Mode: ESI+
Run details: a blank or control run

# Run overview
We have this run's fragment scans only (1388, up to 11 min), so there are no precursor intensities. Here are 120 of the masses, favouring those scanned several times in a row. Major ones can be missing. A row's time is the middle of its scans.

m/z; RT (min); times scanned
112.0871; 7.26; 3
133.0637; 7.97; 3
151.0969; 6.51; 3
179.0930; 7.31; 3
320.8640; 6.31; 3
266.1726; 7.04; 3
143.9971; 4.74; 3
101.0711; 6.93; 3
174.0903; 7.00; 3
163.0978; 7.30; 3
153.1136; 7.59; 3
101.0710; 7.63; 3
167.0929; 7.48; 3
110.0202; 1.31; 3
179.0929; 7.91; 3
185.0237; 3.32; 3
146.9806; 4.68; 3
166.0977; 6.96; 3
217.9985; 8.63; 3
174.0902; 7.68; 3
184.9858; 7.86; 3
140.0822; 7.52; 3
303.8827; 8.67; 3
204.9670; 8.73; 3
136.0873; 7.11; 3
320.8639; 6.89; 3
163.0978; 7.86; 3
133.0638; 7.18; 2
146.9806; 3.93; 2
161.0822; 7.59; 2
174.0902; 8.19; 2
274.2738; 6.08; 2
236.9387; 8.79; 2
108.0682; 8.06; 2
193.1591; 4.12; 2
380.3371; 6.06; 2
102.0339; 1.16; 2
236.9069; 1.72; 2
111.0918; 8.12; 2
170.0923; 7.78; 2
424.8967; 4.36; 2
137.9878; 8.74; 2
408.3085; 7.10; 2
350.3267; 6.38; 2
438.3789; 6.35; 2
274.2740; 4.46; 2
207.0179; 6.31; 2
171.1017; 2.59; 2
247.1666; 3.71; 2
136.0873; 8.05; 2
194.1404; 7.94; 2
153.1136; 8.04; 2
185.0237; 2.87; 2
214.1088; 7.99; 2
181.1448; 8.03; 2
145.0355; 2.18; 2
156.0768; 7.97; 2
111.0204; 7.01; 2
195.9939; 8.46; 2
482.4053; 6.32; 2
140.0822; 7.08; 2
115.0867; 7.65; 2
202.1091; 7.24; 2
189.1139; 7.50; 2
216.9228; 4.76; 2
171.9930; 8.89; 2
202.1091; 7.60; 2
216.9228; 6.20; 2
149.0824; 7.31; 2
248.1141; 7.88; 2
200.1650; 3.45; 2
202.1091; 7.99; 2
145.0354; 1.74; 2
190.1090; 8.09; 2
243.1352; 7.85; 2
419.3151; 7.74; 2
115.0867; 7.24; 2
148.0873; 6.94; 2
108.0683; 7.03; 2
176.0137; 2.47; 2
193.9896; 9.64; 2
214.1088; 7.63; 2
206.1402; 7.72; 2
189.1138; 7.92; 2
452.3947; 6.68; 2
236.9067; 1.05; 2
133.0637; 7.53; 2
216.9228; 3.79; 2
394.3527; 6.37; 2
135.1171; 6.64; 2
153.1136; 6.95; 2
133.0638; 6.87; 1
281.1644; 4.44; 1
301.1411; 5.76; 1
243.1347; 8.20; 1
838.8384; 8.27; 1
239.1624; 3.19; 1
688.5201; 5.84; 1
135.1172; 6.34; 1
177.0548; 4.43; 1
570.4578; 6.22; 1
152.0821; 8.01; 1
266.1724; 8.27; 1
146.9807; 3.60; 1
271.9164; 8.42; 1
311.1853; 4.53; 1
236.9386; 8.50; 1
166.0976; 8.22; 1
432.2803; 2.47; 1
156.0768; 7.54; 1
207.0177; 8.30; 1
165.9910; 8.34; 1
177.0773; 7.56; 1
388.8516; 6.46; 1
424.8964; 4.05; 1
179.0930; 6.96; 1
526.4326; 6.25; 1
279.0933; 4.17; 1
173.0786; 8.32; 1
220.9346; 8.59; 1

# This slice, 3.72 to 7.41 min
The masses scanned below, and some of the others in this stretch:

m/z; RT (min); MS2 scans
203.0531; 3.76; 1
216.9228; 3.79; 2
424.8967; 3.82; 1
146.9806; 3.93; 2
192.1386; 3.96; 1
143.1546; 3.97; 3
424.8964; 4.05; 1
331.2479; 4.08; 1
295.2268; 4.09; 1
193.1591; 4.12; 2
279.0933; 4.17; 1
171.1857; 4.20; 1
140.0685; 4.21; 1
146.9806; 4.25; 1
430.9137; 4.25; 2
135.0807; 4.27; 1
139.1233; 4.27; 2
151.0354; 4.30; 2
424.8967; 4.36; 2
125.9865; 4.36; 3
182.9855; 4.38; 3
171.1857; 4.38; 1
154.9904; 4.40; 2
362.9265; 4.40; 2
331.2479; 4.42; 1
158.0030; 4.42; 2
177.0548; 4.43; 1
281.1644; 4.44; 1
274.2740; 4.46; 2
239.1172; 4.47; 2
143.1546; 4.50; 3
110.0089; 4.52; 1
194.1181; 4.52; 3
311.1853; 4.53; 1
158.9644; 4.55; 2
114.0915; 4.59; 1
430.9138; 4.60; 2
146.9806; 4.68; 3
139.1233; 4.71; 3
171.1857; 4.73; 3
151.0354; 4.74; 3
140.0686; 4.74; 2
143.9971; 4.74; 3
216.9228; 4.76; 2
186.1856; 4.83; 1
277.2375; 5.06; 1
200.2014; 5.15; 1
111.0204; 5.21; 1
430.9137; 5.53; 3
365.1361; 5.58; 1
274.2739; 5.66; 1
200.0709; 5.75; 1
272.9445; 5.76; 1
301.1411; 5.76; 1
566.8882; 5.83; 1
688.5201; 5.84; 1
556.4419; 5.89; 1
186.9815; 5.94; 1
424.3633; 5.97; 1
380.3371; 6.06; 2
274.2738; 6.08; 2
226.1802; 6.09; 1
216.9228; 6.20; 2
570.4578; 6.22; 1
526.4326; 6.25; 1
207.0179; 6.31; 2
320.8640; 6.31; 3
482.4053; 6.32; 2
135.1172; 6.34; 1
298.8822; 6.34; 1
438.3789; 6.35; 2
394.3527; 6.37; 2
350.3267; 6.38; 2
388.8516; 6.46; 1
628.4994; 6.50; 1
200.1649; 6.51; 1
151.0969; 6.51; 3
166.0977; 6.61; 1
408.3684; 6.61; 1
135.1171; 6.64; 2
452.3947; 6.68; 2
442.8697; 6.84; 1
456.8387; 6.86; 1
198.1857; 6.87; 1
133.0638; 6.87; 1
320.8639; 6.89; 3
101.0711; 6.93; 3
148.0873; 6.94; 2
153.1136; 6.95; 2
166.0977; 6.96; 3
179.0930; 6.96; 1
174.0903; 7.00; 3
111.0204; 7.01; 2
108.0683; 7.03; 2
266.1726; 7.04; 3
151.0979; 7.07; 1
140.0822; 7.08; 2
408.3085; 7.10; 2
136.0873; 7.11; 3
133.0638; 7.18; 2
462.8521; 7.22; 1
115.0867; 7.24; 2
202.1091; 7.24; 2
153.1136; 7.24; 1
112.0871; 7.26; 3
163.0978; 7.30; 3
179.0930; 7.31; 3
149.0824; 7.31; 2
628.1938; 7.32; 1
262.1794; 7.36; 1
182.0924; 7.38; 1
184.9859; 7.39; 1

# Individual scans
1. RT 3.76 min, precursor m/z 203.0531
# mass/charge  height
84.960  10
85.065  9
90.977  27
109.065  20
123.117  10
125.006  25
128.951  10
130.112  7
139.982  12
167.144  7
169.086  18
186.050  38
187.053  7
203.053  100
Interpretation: Composition C12H11OS+; not identified further. This scan alone may not settle the call.

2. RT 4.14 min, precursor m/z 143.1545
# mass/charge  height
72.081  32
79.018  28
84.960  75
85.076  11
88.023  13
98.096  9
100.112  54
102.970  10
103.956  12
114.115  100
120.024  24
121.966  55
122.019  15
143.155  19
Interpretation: C8H19N2+; most likely C8H18N2 as [M+H]+. No structure assigned. Much of the strong signal is not assigned to this ion.

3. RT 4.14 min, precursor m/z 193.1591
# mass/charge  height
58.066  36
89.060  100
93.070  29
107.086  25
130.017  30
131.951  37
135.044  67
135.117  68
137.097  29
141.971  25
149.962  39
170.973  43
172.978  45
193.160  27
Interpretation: Best ion formula, uncertain: C13H21O+. May be an in-source fragment. Much of the strong signal is not assigned to this ion.

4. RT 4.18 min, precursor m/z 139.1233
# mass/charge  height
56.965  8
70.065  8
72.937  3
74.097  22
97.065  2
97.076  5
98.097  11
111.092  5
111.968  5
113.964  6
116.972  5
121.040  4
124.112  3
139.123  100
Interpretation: Best ion formula, uncertain: C8H15N2+. The call may need more than this one scan.
Assigned peaks:
70.065 C4H8N+
74.097 C4H12N+
97.076 C5H9N2+
98.097 C6H12N+
111.092 C6H11N2+
139.123 C8H15N2+ (precursor)

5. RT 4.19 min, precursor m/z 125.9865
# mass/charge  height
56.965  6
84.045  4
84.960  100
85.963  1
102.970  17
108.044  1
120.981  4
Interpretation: Reads as calcium adduct ion (CaC3H4NO2+).

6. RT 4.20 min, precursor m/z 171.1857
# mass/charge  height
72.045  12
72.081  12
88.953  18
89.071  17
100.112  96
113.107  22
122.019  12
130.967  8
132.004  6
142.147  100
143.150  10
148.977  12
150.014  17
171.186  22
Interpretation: C10H23N2+; most likely C10H22N2 as [M+H]+. No structure assigned.
Ranked candidates for C10H22N2 [M+H]+:
N,N,N',N'-tetraethylethene-1,2-diamine, CCN(C=CN(CC)CC)CC (15%)
not listed (85%)
Assigned peaks:
72.081 C4H10N+
100.112 C6H14N+
113.107 C6H13N2+
171.186 C10H23N2+ (precursor)

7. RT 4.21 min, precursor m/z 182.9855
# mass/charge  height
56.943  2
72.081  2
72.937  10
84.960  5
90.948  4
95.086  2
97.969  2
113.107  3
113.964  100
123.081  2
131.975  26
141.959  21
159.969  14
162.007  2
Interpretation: Reads as inorganic or metal-containing ion.

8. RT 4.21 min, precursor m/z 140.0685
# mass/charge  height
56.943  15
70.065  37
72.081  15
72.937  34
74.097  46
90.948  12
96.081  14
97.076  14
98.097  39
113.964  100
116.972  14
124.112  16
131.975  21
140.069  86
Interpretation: By mass alone: 72.081 C4H10N+, 70.065 C4H8N+. Formula: undetermined. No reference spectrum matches.

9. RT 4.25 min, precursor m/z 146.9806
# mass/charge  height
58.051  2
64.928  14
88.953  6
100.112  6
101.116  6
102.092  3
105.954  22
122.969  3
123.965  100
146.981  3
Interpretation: Reads as inorganic or metal-containing ion.

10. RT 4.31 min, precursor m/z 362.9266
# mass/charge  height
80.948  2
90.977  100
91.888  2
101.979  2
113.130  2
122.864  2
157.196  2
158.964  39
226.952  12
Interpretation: Reads as salt cluster ion.

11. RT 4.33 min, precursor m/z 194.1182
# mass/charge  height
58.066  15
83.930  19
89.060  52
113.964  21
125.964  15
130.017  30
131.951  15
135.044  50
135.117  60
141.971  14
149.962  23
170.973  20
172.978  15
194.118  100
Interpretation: Best ion formula, uncertain: C11H16NO2+. This scan alone may not settle the call.

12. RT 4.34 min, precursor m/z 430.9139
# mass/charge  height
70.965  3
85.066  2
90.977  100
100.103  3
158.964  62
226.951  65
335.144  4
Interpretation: Reads as salt cluster ion.

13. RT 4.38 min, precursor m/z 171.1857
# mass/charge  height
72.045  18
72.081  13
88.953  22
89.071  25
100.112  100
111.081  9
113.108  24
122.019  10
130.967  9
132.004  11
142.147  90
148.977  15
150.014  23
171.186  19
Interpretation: C10H23N2+; most likely C10H22N2 as [M+H]+. No structure assigned.
Assigned peaks:
72.081 C4H10N+
100.112 C6H14N+
113.108 C6H13N2+
171.186 C10H23N2+ (precursor)

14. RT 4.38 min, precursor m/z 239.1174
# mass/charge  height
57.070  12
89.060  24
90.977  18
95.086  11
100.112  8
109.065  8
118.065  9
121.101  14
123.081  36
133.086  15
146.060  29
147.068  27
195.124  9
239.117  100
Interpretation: Best ion formula, uncertain: C15H15N2O+. This scan alone may not settle the call.
Assigned peaks:
57.070 C4H9+
95.086 C7H11+
109.065 C7H9O+
118.065 C8H8N+
123.081 C8H11O+
146.060 C9H8NO+
147.068 C9H9NO+•
239.117 C15H15N2O+ (precursor)

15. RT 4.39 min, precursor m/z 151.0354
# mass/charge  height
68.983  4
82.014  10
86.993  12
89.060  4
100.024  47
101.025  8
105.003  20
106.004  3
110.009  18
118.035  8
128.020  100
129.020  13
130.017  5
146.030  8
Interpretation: Reads as magnesium adduct ion (MgC5H7N2O2+).

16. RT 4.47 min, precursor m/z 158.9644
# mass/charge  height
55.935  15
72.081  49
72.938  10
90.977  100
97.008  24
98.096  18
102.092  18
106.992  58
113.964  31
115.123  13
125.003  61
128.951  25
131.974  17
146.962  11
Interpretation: Formula: undetermined. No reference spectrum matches.

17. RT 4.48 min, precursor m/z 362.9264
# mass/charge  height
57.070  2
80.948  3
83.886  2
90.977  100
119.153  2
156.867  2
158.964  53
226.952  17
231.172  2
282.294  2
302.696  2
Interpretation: Reads as salt cluster ion.

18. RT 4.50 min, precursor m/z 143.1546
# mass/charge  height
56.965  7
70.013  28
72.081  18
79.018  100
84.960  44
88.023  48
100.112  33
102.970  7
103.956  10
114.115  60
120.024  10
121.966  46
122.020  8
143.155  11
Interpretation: C8H19N2+; most likely C8H18N2 as [M+H]+. No structure assigned. Much of the strong signal is not assigned to this ion.

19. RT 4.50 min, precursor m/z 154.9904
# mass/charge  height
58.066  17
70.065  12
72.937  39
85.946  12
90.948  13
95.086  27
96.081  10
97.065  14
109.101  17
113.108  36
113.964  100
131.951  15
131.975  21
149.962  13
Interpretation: Reads as iron adduct ion (FeC4H7N2O+).

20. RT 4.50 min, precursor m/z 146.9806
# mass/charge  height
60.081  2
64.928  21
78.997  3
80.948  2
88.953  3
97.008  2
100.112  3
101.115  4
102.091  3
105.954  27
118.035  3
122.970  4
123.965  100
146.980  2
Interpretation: Reads as inorganic or metal-containing ion.

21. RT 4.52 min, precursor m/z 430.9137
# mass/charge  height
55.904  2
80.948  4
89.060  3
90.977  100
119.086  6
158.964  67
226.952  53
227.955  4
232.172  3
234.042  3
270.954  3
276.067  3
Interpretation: Reads as salt cluster ion.

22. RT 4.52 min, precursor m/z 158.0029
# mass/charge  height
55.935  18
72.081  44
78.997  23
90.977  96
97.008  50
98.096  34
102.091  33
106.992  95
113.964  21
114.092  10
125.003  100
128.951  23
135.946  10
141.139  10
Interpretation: Formula: undetermined. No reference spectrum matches.

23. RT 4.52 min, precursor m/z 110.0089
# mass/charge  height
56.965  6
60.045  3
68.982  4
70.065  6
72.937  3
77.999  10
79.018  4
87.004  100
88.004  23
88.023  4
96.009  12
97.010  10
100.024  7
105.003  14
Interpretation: Reads as magnesium adduct ion (MgC3H4NO2+).

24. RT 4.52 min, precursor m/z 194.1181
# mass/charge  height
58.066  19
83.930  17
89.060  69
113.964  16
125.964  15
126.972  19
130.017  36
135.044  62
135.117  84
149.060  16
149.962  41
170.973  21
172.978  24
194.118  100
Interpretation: Best ion formula, uncertain: C11H16NO2+. The call may need more than this one scan.

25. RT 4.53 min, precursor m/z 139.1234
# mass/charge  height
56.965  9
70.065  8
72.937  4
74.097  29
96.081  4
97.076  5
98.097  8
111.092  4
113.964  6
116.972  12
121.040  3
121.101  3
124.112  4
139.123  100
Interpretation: Best ion formula, uncertain: C8H15N2+. The call may need more than this one scan.
Assigned peaks:
70.065 C4H8N+
74.097 C4H12N+
96.081 C6H10N+
97.076 C5H9N2+
98.097 C6H12N+
111.092 C6H11N2+
139.123 C8H15N2+ (precursor)

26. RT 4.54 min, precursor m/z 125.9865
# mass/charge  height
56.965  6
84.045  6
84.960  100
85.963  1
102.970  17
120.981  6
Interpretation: Reads as calcium adduct ion (CaC3H4NO2+).

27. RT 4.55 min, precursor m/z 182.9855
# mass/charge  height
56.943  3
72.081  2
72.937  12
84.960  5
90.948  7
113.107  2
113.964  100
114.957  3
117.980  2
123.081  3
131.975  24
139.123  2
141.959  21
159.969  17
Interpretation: Reads as inorganic or metal-containing ion.

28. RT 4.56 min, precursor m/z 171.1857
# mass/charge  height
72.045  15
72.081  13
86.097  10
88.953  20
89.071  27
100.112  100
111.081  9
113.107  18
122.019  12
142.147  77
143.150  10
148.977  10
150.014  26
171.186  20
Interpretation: C10H23N2+; most likely C10H22N2 as [M+H]+. No structure assigned.
Assigned peaks:
72.081 C4H10N+
86.097 C5H12N+
100.112 C6H14N+
113.107 C6H13N2+
171.186 C10H23N2+ (precursor)

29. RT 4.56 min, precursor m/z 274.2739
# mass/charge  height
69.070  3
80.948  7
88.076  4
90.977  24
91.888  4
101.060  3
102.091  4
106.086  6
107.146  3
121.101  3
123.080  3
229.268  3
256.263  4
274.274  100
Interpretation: Composition C16H36NO2+; not identified further.

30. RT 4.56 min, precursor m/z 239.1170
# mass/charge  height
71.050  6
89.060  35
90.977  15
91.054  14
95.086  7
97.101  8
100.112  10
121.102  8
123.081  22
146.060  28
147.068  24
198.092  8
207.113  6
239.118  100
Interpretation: Best ion formula, uncertain: C15H15N2O+. The call may need more than this one scan.
Assigned peaks:
71.050 C4H7O+
91.054 C7H7+
95.086 C7H11+
123.081 C8H11O+
146.060 C9H8NO+
147.068 C9H9NO+•
198.092 C13H12NO+
239.118 C15H15N2O+ (precursor)

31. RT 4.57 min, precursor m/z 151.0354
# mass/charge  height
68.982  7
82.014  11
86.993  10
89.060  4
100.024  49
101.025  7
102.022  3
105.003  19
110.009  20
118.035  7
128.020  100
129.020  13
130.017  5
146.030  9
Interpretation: Reads as magnesium adduct ion (MgC5H7N2O2+).

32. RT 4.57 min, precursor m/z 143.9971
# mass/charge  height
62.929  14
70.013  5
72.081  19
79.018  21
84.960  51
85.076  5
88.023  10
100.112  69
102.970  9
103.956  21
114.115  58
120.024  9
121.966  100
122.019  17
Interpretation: By mass alone: 79.018 C5H3O+. Formula: undetermined. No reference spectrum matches.

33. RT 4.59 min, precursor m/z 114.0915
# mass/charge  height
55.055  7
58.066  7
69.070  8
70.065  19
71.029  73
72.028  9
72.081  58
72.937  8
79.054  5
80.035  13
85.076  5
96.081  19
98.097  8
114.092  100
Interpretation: C6H12NO+; most likely C6H11NO as [M+H]+. No structure assigned.

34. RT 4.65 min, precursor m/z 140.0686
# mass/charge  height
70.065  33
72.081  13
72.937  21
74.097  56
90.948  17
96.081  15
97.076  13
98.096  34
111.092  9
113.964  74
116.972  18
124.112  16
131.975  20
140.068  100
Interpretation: By mass alone: 72.081 C4H10N+, 70.065 C4H8N+. Formula: undetermined. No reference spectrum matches.

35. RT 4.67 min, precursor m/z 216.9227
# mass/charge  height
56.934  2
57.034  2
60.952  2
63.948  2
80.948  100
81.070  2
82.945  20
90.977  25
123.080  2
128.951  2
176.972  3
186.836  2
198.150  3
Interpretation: Reads as salt cluster ion (C2O2ClF3Na3+).

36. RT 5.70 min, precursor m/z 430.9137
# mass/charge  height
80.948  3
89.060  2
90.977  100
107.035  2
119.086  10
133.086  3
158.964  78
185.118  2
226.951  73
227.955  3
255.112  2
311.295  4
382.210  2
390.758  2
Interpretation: Reads as salt cluster ion.

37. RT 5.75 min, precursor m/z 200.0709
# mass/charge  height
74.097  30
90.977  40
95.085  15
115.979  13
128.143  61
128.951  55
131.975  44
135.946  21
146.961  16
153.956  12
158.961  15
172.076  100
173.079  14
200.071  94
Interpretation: Losses from the precursor: CO to 172.076. Formula: undetermined. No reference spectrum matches.

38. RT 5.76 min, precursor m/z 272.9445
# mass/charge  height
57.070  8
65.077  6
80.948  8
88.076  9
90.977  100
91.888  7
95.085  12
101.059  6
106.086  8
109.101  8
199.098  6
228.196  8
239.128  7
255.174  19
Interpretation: Reads as inorganic or metal-containing ion. This scan alone may not settle the call.

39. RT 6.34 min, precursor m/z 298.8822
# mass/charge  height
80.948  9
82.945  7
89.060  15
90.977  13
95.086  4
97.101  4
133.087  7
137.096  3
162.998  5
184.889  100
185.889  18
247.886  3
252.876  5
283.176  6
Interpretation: Reads as inorganic or metal-containing ion.

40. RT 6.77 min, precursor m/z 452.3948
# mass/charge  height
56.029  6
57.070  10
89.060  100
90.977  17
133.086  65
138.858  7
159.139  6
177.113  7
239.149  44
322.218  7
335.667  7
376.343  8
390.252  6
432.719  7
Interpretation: Likely CCCCCCCCCCCCCCOCCOCCOCCOCCOCCO or a close isomer (C24H50O6, [M+NH4]+). Class: Organooxygen compounds.
Assigned peaks:
57.070 C4H9+
159.139 C9H19O2+
239.149 C10H23O6+
376.343 C21H46NO4+

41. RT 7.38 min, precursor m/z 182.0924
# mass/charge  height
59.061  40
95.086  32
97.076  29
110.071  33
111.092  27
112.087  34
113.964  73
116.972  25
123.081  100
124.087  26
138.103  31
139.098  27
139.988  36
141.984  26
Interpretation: Best ion formula, uncertain: C8H12N3O2+.
Ranked candidates for C8H11N3O2 [M+H]+:
CC(=O)C(=O)NCCc1cnc[nH]1 (in silico) (14%)
not listed (86%)
Assigned peaks:
59.061 C2H7N2+
95.086 C7H11+
97.076 C5H9N2+
110.071 C5H8N3+
111.092 C6H11N2+
112.087 C5H10N3+
124.087 C6H10N3+
138.103 C7H12N3+

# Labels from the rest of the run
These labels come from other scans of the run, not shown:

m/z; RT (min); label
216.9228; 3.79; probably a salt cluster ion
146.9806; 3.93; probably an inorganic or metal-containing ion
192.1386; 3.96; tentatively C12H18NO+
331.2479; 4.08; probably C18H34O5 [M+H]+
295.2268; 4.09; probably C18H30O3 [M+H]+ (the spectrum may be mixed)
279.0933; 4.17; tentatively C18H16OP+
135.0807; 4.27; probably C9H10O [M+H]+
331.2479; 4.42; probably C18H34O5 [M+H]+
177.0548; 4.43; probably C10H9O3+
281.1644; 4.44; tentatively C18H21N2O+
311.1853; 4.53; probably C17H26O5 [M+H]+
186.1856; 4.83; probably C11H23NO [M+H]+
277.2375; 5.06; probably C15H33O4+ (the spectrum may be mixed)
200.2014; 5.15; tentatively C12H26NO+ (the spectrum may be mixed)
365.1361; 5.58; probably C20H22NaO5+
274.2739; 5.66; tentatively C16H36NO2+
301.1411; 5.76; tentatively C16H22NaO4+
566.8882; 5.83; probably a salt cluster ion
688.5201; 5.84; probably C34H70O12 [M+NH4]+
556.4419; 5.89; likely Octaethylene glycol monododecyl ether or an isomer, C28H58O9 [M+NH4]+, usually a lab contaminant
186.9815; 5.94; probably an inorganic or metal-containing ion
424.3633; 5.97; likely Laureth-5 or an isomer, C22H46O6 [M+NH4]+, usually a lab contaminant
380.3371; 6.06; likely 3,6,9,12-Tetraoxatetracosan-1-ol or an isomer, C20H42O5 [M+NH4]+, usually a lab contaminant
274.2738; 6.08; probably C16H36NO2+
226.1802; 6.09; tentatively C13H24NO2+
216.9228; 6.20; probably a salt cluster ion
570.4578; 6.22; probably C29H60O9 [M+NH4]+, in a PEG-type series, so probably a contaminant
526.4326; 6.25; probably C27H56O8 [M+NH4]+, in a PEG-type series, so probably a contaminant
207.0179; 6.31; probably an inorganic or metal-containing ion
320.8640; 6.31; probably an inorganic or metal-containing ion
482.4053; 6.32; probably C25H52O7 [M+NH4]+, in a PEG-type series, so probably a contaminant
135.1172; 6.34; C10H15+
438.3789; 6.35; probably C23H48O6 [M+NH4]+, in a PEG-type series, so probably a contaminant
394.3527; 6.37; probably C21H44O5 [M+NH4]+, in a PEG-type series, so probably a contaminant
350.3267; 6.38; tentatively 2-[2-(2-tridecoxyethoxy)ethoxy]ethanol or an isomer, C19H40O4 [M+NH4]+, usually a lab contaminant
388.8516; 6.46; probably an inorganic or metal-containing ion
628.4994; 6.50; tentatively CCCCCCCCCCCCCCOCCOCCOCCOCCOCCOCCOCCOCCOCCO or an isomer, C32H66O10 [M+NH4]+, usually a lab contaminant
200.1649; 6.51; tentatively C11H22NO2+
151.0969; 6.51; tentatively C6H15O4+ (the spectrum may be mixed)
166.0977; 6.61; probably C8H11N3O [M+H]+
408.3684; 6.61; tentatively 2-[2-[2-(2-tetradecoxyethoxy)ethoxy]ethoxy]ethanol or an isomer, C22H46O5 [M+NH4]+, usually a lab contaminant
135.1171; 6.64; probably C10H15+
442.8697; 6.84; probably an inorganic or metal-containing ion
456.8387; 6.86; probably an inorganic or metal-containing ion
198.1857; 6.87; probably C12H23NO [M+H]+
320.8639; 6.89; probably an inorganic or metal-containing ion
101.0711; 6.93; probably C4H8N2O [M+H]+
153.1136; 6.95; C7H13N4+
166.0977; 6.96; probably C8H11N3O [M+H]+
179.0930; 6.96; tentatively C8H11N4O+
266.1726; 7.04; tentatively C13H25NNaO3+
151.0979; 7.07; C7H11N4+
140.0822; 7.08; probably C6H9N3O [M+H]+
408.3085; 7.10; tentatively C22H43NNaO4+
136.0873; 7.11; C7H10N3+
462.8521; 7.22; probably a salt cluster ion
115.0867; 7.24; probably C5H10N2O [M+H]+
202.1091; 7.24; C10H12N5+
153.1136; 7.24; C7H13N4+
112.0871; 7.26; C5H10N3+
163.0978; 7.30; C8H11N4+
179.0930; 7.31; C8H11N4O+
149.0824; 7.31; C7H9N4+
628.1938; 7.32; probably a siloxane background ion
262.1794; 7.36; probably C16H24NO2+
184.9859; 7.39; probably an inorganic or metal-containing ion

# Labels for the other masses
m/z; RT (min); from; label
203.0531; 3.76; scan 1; probably C12H11OS+
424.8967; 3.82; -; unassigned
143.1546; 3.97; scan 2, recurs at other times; probably C8H18N2 [M+H]+ (the spectrum may be mixed) (perhaps background, or a peak's tail)
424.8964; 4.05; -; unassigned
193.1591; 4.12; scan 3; tentatively C13H21O+ (the spectrum may be mixed)
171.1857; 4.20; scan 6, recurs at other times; probably C10H22N2 [M+H]+ (perhaps background, or a peak's tail)
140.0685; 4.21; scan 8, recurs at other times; unassigned (perhaps background, or a peak's tail)
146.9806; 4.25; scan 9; probably an inorganic or metal-containing ion
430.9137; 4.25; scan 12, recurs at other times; probably a salt cluster ion (perhaps background, or a peak's tail)
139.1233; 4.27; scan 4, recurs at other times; tentatively C8H15N2+ (perhaps background, or a peak's tail)
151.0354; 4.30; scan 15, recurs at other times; probably a magnesium adduct ion (perhaps background, or a peak's tail)
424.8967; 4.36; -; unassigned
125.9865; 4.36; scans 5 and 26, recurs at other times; probably a calcium adduct ion (perhaps background, or a peak's tail)
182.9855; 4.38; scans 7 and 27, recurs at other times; probably an inorganic or metal-containing ion (perhaps background, or a peak's tail)
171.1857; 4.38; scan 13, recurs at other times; probably C10H22N2 [M+H]+ (perhaps background, or a peak's tail)
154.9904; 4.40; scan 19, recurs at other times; probably an iron adduct ion (perhaps background, or a peak's tail)
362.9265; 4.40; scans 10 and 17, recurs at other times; probably a salt cluster ion (perhaps background, or a peak's tail)
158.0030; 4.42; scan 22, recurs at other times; unassigned (perhaps background, or a peak's tail)
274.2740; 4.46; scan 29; probably C16H36NO2+
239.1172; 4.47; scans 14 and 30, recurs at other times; tentatively C15H15N2O+ (perhaps background, or a peak's tail)
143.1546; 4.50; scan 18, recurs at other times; probably C8H18N2 [M+H]+ (the spectrum may be mixed) (perhaps background, or a peak's tail)
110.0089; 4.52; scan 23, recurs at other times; probably a magnesium adduct ion (perhaps background, or a peak's tail)
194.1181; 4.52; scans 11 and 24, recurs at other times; tentatively C11H16NO2+ (perhaps background, or a peak's tail)
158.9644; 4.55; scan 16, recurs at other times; unassigned (perhaps background, or a peak's tail)
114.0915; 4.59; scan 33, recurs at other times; probably C6H11NO [M+H]+ (perhaps background, or a peak's tail)
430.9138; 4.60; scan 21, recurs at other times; probably a salt cluster ion (perhaps background, or a peak's tail)
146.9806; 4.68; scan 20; probably an inorganic or metal-containing ion
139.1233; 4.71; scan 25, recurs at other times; tentatively C8H15N2+ (perhaps background, or a peak's tail)
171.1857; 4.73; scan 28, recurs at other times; probably C10H22N2 [M+H]+ (perhaps background, or a peak's tail)
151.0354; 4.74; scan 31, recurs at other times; probably a magnesium adduct ion (perhaps background, or a peak's tail)
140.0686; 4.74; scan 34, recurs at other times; unassigned (perhaps background, or a peak's tail)
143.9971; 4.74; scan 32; unassigned
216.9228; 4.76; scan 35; probably a salt cluster ion
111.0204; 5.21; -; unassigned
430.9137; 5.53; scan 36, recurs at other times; probably a salt cluster ion (perhaps background, or a peak's tail)
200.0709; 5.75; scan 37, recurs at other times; unassigned (perhaps background, or a peak's tail)
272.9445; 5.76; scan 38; probably an inorganic or metal-containing ion
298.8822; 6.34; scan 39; probably an inorganic or metal-containing ion
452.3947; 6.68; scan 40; likely CCCCCCCCCCCCCCOCCOCCOCCOCCOCCO or an isomer, C24H50O6 [M+NH4]+, usually a lab contaminant
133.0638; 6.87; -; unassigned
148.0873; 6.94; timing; probably [M+H-H2O]+ of the molecule that gives 166.0977 (C8H11N3O)
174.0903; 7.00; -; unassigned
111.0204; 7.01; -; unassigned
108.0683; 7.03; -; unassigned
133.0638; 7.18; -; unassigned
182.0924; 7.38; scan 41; tentatively C8H12N3O2+

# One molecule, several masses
- At 6.96 min, 2 masses probably come from one molecule, C8H11N3O: 166.0977 [M+H]+ and 148.0873 [M+H-H2O]+.